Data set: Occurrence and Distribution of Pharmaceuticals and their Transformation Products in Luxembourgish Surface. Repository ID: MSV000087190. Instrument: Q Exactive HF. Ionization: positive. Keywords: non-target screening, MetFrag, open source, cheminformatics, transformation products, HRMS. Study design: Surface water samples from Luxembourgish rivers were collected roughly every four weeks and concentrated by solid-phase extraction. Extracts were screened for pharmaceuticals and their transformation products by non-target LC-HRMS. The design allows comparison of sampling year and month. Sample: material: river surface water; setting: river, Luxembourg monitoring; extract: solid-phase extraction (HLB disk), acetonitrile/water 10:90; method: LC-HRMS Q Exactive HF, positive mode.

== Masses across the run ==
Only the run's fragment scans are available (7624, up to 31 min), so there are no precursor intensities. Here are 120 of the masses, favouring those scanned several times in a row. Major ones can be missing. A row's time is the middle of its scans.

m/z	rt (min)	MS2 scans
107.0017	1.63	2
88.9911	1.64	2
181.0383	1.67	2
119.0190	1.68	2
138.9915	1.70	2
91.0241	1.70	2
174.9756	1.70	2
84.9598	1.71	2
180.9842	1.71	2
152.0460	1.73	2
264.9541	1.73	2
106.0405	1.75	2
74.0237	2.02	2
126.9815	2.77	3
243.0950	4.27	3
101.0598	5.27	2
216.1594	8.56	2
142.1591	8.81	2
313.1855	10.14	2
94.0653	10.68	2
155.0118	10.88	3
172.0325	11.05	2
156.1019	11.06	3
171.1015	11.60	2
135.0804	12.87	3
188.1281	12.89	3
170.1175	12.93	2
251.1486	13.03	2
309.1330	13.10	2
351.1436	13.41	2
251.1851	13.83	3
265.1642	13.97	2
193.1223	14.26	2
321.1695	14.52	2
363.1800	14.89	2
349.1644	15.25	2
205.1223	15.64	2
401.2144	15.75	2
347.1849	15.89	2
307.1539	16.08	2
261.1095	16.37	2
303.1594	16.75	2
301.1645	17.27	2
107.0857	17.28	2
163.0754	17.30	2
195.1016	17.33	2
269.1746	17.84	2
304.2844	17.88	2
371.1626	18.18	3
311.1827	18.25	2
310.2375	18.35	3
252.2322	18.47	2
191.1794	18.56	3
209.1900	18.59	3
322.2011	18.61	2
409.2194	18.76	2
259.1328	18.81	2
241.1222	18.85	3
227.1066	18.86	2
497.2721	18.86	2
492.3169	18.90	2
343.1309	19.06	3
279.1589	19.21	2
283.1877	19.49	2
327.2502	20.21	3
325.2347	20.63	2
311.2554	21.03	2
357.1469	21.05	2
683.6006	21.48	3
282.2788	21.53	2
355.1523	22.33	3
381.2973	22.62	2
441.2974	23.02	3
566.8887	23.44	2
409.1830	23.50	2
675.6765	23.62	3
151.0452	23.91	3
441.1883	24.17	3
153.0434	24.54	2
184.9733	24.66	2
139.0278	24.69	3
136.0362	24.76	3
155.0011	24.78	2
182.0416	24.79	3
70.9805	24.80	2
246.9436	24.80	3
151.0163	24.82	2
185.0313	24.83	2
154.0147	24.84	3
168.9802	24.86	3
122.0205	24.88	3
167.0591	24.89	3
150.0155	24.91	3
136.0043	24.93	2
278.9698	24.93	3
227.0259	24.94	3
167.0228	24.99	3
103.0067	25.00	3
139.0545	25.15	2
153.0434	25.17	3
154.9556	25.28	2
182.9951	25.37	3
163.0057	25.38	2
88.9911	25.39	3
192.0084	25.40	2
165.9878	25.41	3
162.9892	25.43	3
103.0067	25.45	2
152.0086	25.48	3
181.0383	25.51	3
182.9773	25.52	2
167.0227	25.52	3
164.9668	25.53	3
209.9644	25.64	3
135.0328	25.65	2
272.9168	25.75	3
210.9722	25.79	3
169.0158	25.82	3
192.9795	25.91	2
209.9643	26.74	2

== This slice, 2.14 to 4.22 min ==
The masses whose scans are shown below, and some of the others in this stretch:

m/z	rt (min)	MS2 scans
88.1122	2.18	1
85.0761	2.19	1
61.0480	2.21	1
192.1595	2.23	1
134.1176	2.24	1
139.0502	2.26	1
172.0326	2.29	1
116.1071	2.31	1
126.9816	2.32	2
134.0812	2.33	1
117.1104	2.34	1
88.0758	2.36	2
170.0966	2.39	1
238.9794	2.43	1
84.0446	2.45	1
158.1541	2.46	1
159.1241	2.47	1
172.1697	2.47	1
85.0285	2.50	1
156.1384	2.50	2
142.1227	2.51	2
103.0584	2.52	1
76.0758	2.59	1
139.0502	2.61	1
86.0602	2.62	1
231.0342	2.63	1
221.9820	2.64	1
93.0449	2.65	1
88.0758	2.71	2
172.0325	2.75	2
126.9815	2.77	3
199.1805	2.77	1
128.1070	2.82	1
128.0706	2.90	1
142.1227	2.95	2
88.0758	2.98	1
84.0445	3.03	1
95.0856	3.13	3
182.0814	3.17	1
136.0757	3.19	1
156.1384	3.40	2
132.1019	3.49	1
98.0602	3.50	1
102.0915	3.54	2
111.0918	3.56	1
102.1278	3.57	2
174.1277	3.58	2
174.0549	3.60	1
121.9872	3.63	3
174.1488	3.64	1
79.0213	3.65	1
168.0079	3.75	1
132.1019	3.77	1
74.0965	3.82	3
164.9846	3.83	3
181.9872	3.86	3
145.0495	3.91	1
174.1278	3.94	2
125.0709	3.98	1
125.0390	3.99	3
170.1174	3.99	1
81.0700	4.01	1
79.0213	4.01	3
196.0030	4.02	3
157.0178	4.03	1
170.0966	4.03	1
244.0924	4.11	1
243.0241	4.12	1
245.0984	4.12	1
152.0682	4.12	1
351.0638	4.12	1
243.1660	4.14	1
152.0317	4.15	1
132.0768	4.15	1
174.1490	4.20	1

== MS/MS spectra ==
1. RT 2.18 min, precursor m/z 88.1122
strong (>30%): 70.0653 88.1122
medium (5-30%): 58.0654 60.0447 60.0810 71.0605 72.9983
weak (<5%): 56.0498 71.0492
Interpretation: C5H14N+; most likely C5H13N as [M+H]+. No structure assigned.

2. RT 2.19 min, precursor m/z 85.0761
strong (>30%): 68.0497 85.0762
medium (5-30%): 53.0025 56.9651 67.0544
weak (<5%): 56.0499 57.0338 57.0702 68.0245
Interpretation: C4H9N2+; most likely C4H8N2 as [M+H]+. No structure assigned. (p = 0.93).
Fragment ions:
  m/z 85.0762 precursor
  m/z 68.0497 C4H6N+ (NH3 lost)

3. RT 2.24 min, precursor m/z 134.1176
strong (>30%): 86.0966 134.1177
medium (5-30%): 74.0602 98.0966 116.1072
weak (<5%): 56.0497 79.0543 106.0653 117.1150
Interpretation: C6H16NO2+; most likely C6H15NO2 as [M+H]+. No structure assigned. (p = 0.96).
Fragment ions:
  m/z 134.1177 precursor
  m/z 116.1072 C6H14NO+ (H2O lost)
  m/z 98.0966 C6H12N+ (2 H2O lost)
  m/z 86.0966 C5H12N+ (CH4O2 lost)
  m/z 74.0602 C3H8NO+ (C3H8O lost)

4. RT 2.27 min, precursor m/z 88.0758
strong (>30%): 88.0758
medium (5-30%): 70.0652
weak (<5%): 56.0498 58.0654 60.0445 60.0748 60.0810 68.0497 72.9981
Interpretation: Composition C4H10NO+; not identified further. (p = 1.00).
Fragment ions:
  m/z 88.0758 precursor
  m/z 70.0652 C4H8N+ (H2O lost)
  m/z 60.0810 C3H10N+ (CO lost)
  m/z 58.0654 C3H8N+ (CH2O lost)

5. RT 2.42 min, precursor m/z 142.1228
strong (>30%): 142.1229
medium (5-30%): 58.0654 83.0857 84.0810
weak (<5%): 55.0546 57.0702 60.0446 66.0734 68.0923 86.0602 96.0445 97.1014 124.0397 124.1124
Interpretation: Composition C8H16NO+; not identified further. (p = 1.00).
Fragment ions:
  m/z 142.1229 precursor
  m/z 124.1124 C8H14N+ (H2O lost)
  m/z 97.1014 C7H13+ (CH3NO lost)
  m/z 86.0602 C4H8NO+ (C4H8 lost)
  m/z 84.0810 C5H10N+ (C3H6O lost)
  m/z 83.0857 C6H11+ (C2H5NO lost)
  m/z 60.0446 C2H6NO+ (C6H10 lost)
  m/z 58.0654 C3H8N+ (C5H8O lost)
  m/z 57.0702 C4H9+ (C4H7NO lost)
  m/z 55.0546 C4H7+ (C4H9NO lost)

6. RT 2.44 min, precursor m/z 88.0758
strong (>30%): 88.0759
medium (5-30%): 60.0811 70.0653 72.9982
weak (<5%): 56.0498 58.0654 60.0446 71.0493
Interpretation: C4H10NO+; most likely C4H9NO as [M+H]+. No structure assigned. (p = 0.92).
Candidates for C4H9NO [M+H]+, with the chance of each:
  3-iminobutan-2-ol, CC(=N)C(C)O: 0.07
  4-iminobutan-2-ol, CC(O)CC=N: 0.07
  4-iminobutan-1-ol, N=CCCCO: 0.05
  not listed: 0.81
Fragment ions:
  m/z 88.0759 precursor
  m/z 70.0653 C4H8N+ (H2O lost)
  m/z 60.0811 C3H10N+ (CO lost)
  m/z 58.0654 C3H8N+ (CH2O lost)
  m/z 56.0498 C3H6N+ (CH4O lost)

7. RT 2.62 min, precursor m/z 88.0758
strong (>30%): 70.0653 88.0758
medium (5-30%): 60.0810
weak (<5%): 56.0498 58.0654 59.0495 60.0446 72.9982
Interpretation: C4H10NO+; most likely C4H9NO as [M+H]+. No structure assigned. (p = 0.92).
Candidates for C4H9NO [M+H]+, with the chance of each:
  3-iminobutan-2-ol, CC(=N)C(C)O: 0.07
  4-iminobutan-2-ol, CC(O)CC=N: 0.07
  4-iminobutan-1-ol, N=CCCCO: 0.05
  not listed: 0.81
Fragment ions:
  m/z 88.0758 precursor
  m/z 70.0653 C4H8N+ (H2O lost)
  m/z 60.0810 C3H10N+ (CO lost)
  m/z 58.0654 C3H8N+ (CH2O lost)
  m/z 56.0498 C3H6N+ (CH4O lost)

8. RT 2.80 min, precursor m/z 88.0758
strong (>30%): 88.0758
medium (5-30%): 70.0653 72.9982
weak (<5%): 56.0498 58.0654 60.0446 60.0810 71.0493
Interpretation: C4H10NO+; most likely C4H9NO as [M+H]+. No structure assigned. (p = 0.92).
Candidates for C4H9NO [M+H]+, with the chance of each:
  3-iminobutan-2-ol, CC(=N)C(C)O: 0.07
  4-iminobutan-2-ol, CC(O)CC=N: 0.07
  4-iminobutan-1-ol, N=CCCCO: 0.05
  not listed: 0.81
Fragment ions:
  m/z 88.0758 precursor
  m/z 70.0653 C4H8N+ (H2O lost)
  m/z 60.0810 C3H10N+ (CO lost)
  m/z 58.0654 C3H8N+ (CH2O lost)
  m/z 56.0498 C3H6N+ (CH4O lost)

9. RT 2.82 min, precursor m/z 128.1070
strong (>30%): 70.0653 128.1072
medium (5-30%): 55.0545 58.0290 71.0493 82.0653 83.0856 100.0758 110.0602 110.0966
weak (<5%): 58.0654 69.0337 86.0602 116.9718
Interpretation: Composition C7H14NO+; not identified further. (p = 1.00).
Fragment ions:
  m/z 128.1072 precursor
  m/z 110.0966 C7H12N+ (H2O lost)
  m/z 100.0758 C5H10NO+ (C2H4 lost)
  m/z 86.0602 C4H8NO+ (C3H6 lost)
  m/z 83.0856 C6H11+ (CH3NO lost)
  m/z 82.0653 C5H8N+ (C2H6O lost)
  m/z 71.0493 C4H7O+ (C3H7N lost)
  m/z 70.0653 C4H8N+ (C3H6O lost)
  m/z 69.0337 C4H5O+ (C3H9N lost)
  m/z 58.0654 C3H8N+ (C4H6O lost)
  m/z 58.0290 C2H4NO+ (C5H10 lost)
  m/z 55.0545 C4H7+ (C3H7NO lost)

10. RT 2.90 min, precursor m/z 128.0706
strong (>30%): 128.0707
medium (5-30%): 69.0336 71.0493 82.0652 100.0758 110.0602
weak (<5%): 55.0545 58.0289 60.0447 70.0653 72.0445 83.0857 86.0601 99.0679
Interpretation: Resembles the [M+H-H2O]+ spectrum of 5-aminolevulinic acid (NCC(=O)CCC(=O)O, m/z 114.0550); the precursor differs by +CH2. Ion formula C6H10NO2+. Likely change: one more CH2 (methylated form or homolog). The scaffold is a hypothesis.
Fragment ions:
  m/z 128.0707 precursor
  m/z 110.0602 C6H8NO+ (H2O lost)
  m/z 100.0758 C5H10NO+ (CO lost)
  m/z 86.0601 C4H8NO+ (C2H2O lost)
  m/z 82.0652 C5H8N+ (CH2O2 lost)
  m/z 72.0445 C3H6NO+ (C3H4O lost)
  m/z 70.0653 C4H8N+ (C2H2O2 lost)
  m/z 69.0336 C4H5O+ (C2H5NO lost)
  m/z 60.0447 C2H6NO+ (C4H4O lost)

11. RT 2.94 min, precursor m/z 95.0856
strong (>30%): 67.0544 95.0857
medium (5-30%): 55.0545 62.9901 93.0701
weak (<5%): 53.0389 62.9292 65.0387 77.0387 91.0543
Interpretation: Composition C7H11+; not identified further. (p = 1.00).
Fragment ions:
  m/z 95.0857 precursor
  m/z 67.0544 C5H7+ (C2H4 lost)
  m/z 65.0387 C5H5+ (C2H6 lost)
  m/z 55.0545 C4H7+ (C3H4 lost)
  m/z 53.0389 C4H5+ (C3H6 lost)

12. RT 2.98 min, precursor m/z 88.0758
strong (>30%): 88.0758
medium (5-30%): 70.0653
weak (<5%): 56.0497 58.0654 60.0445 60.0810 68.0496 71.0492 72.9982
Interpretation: C4H10NO+; most likely C4H9NO as [M+H]+. No structure assigned. (p = 0.93).
Candidates for C4H9NO [M+H]+, with the chance of each:
  3-iminobutan-2-ol, CC(=N)C(C)O: 0.07
  4-iminobutan-2-ol, CC(O)CC=N: 0.07
  4-iminobutan-1-ol, N=CCCCO: 0.05
  not listed: 0.81
Fragment ions:
  m/z 88.0758 precursor
  m/z 70.0653 C4H8N+ (H2O lost)
  m/z 60.0810 C3H10N+ (CO lost)
  m/z 58.0654 C3H8N+ (CH2O lost)
  m/z 56.0497 C3H6N+ (CH4O lost)

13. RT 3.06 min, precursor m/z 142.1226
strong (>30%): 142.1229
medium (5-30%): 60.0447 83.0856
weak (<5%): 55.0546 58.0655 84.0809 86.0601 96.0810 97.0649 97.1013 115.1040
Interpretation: Composition C8H16NO+; not identified further. (p = 0.99).
Fragment ions:
  m/z 142.1229 precursor
  m/z 97.1013 C7H13+ (CH3NO lost)
  m/z 97.0649 C6H9O+ (C2H7N lost)
  m/z 96.0810 C6H10N+ (C2H6O lost)
  m/z 86.0601 C4H8NO+ (C4H8 lost)
  m/z 84.0809 C5H10N+ (C3H6O lost)
  m/z 83.0856 C6H11+ (C2H5NO lost)
  m/z 60.0447 C2H6NO+ (C6H10 lost)
  m/z 58.0655 C3H8N+ (C5H8O lost)
  m/z 55.0546 C4H7+ (C4H9NO lost)

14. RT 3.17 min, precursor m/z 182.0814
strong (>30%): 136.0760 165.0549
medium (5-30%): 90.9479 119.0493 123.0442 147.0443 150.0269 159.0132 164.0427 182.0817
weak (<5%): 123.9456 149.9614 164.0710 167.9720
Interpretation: Formula C9H11NO3, ion [M+H]+. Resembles Tyrosine (NC(Cc1ccc(O)cc1)C(=O)O) but not peak for peak; possibly an isomer.
Fragment ions:
  m/z 182.0817 precursor
  m/z 165.0549 C9H9O3+ (NH3 lost)
  m/z 147.0443 C9H7O2+ (H2O + NH3 lost)
  m/z 136.0760 C8H10NO+ (CH2O2 lost)
  m/z 123.0442 C7H7O2+ (C2H5NO lost)
  m/z 119.0493 C8H7O+ (CH5NO2 lost)

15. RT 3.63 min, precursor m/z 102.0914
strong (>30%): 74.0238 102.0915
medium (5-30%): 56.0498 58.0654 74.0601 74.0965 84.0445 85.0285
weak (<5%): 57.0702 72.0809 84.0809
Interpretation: Composition C5H12NO+; not identified further. (p = 1.00).
Fragment ions:
  m/z 102.0915 precursor
  m/z 74.0965 C4H12N+ (CO lost)
  m/z 74.0601 C3H8NO+ (C2H4 lost)
  m/z 72.0809 C4H10N+ (CH2O lost)
  m/z 58.0654 C3H8N+ (C2H4O lost)
  m/z 57.0702 C4H9+ (CH3NO lost)
  m/z 56.0498 C3H6N+ (C2H6O lost)

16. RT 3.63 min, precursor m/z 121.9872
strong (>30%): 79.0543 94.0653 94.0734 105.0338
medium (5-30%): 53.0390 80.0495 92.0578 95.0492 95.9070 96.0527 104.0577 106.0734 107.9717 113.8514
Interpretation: Not annotated.

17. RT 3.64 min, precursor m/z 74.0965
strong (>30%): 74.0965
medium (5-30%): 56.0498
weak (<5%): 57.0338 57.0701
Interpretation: Tentative composition C4H12N+.

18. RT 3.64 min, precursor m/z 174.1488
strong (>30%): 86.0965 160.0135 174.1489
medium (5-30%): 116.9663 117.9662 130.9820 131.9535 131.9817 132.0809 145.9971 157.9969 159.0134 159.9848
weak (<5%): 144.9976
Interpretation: C9H20NO2+; most likely C9H19NO2 as [M+H]+. No structure assigned.

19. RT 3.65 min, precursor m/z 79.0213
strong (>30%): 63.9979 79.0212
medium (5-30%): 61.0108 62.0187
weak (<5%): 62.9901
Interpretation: Best structure, with high confidence: Dimethyl sulfoxide, C[S+](C)[O-] (C2H6OS, [M+H]+). (p = 0.90).
Candidates for C2H6OS [M+H]+, with the chance of each:
  Dimethyl sulfoxide, C[S+](C)[O-]: 0.90
  not listed: 0.10
Fragment ions:
  m/z 79.0212 precursor
  m/z 61.0108 C2H5S+ (H2O lost)

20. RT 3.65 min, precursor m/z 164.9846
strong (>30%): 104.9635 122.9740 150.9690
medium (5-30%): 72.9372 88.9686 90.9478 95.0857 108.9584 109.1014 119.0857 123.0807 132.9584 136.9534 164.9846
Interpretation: Likely iron adduct ion: FeC3H9O4+. (p = 0.97)

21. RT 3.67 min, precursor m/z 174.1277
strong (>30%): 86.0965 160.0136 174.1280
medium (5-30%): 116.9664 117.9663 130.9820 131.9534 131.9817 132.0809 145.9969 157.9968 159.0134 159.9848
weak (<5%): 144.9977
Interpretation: Tentative composition C12H16N+.

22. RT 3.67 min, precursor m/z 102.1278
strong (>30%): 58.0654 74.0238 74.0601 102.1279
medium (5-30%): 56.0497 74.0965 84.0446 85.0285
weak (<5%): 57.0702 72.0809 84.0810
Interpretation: C6H16N+; most likely C6H15N as [M+H]+. No structure assigned.

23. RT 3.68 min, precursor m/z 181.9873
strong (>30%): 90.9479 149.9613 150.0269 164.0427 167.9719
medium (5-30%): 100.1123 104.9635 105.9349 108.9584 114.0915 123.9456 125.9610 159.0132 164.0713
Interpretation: Reads as inorganic or metal-containing ion. (p = 0.80)

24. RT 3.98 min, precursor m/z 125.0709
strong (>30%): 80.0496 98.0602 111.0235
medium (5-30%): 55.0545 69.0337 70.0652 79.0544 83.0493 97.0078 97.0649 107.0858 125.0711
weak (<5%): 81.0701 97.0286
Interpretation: C6H9N2O+; most likely C6H8N2O as [M+H]+. No structure assigned. (p = 0.76).
Fragment ions:
  m/z 125.0711 precursor
  m/z 98.0602 C5H8NO+ (HCN lost)
  m/z 83.0493 C5H7O+ (CH2N2 lost)
  m/z 80.0496 C5H6N+ (CH3NO lost)
  m/z 70.0652 C4H8N+ (C2HNO lost)
  m/z 69.0337 C4H5O+ (C2H4N2 lost)
  m/z 55.0545 C4H7+ (C2H2N2O lost)

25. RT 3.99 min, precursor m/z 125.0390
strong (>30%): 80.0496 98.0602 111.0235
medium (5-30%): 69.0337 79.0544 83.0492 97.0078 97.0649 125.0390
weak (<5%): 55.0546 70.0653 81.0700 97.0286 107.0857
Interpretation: No annotation.

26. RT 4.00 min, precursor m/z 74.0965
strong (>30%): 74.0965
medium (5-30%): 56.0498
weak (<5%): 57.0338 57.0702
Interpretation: Tentative composition C4H12N+.

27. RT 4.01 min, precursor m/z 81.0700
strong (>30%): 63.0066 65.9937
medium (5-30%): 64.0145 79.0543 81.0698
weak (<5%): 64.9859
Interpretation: Composition C6H9+; not identified further. Possibly formed in the source.

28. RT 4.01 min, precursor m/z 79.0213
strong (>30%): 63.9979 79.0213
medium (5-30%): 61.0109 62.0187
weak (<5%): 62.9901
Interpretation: Best structure, with high confidence: Dimethyl sulfoxide, C[S+](C)[O-] (C2H6OS, [M+H]+). (p = 0.90).
Candidates for C2H6OS [M+H]+, with the chance of each:
  Dimethyl sulfoxide, C[S+](C)[O-]: 0.90
  not listed: 0.10
Fragment ions:
  m/z 79.0213 precursor
  m/z 61.0109 C2H5S+ (H2O lost)

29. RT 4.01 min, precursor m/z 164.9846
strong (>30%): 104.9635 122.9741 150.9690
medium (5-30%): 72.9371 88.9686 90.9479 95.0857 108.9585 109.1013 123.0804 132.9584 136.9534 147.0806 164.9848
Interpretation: Likely iron adduct ion: FeC3H9O4+. (p = 0.97)

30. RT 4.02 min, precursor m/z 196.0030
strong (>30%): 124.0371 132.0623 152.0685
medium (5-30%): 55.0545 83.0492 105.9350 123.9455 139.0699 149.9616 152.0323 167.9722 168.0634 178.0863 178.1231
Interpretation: Likely iron adduct ion: FeC4H12O5+. This scan alone may not settle the call. (p = 0.95)

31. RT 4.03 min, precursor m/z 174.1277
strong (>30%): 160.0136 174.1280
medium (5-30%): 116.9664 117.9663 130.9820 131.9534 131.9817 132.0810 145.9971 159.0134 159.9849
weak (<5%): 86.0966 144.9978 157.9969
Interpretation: Tentative composition C12H16N+. Another ion of the same compound would help confirm this. Some main peaks are unassigned, so the spectrum may be mixed.

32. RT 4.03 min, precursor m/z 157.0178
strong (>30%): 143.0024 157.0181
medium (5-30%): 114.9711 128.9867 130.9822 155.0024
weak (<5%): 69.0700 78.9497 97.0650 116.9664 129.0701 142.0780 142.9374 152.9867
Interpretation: Neutral losses: C2H4 to 128.9867, C3H6 to 114.9711.

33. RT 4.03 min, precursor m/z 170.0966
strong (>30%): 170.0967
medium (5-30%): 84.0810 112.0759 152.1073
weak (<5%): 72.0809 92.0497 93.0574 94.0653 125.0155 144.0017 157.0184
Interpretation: Composition C12H12N+; not identified further.

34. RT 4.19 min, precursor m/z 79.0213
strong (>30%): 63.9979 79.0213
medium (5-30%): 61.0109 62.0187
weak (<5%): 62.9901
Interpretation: Best structure, with high confidence: Dimethyl sulfoxide, C[S+](C)[O-] (C2H6OS, [M+H]+). (p = 0.90).
Candidates for C2H6OS [M+H]+, with the chance of each:
  Dimethyl sulfoxide, C[S+](C)[O-]: 0.90
  not listed: 0.10
Fragment ions:
  m/z 79.0213 precursor
  m/z 61.0109 C2H5S+ (H2O lost)

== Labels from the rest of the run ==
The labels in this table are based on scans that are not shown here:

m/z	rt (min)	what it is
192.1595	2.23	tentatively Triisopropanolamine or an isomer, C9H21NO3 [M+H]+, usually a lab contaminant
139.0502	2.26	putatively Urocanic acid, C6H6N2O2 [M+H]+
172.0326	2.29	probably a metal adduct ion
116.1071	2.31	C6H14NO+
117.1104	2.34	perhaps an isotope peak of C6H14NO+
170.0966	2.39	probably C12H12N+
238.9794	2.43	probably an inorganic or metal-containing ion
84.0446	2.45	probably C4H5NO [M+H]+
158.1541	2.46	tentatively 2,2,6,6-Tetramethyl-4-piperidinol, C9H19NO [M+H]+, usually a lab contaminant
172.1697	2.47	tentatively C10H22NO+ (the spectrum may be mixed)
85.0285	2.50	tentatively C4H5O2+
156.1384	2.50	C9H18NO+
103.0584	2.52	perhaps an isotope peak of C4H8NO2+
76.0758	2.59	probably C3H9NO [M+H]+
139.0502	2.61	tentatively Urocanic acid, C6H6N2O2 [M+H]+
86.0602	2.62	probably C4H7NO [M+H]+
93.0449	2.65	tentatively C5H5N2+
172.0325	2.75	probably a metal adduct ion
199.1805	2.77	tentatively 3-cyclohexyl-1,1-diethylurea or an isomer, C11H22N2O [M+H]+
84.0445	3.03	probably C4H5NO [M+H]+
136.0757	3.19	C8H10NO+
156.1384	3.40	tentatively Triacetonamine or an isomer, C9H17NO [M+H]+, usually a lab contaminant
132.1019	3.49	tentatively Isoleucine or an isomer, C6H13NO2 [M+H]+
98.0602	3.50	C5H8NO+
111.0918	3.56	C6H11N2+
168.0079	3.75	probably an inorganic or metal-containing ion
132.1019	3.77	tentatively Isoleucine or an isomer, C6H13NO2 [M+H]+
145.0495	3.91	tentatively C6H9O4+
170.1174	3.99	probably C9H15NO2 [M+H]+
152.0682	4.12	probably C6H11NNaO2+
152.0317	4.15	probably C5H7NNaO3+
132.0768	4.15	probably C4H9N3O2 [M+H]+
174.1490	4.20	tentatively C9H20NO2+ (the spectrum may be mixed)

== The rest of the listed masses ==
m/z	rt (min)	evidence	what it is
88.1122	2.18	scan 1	probably C5H13N [M+H]+
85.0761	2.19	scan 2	probably C4H8N2 [M+H]+
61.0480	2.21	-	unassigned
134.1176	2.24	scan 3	probably C6H15NO2 [M+H]+
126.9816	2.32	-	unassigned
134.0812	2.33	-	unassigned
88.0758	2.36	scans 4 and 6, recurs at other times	probably C4H9NO [M+H]+ (perhaps background, or a peak's tail)
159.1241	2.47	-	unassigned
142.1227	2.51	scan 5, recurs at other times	C8H16NO+ (perhaps background, or a peak's tail)
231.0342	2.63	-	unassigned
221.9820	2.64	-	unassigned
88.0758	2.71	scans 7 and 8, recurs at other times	probably C4H9NO [M+H]+ (perhaps background, or a peak's tail)
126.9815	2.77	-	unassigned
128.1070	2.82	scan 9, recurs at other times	C7H14NO+ (perhaps background, or a peak's tail)
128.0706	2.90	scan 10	C6H10NO2+
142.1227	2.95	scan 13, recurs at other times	C8H16NO+ (perhaps background, or a peak's tail)
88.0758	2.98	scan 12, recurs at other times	probably C4H9NO [M+H]+ (perhaps background, or a peak's tail)
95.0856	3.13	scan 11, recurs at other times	C7H11+ (perhaps background, or a peak's tail)
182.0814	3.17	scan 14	tentatively Tyrosine or an isomer, C9H11NO3 [M+H]+
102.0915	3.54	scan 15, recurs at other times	C5H12NO+ (perhaps background, or a peak's tail)
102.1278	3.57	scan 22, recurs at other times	probably C6H15N [M+H]+ (perhaps background, or a peak's tail)
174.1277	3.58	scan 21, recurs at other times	tentatively C12H16N+ (perhaps background, or a peak's tail)
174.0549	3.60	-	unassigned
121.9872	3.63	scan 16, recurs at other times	unassigned (perhaps background, or a peak's tail)
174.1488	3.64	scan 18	probably C9H19NO2 [M+H]+
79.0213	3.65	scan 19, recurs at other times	Dimethyl sulfoxide, C2H6OS [M+H]+, usually a lab contaminant (perhaps background, or a peak's tail)
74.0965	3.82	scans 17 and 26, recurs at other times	tentatively C4H12N+ (perhaps background, or a peak's tail)
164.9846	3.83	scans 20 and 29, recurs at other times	probably an iron adduct ion (perhaps background, or a peak's tail)
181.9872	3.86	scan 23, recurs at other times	probably an inorganic or metal-containing ion (perhaps background, or a peak's tail)
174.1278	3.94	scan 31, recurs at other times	tentatively C12H16N+ (the spectrum may be mixed) (perhaps background, or a peak's tail)
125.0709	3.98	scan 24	probably C6H8N2O [M+H]+
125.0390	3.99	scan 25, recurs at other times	unassigned (perhaps background, or a peak's tail)
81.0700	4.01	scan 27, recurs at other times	probably C6H9+ (perhaps background, or a peak's tail)
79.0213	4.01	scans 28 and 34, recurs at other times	Dimethyl sulfoxide, C2H6OS [M+H]+, usually a lab contaminant (perhaps background, or a peak's tail)
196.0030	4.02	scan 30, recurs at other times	probably an iron adduct ion (perhaps background, or a peak's tail)
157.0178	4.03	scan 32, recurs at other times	unassigned (perhaps background, or a peak's tail)
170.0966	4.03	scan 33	probably C12H12N+
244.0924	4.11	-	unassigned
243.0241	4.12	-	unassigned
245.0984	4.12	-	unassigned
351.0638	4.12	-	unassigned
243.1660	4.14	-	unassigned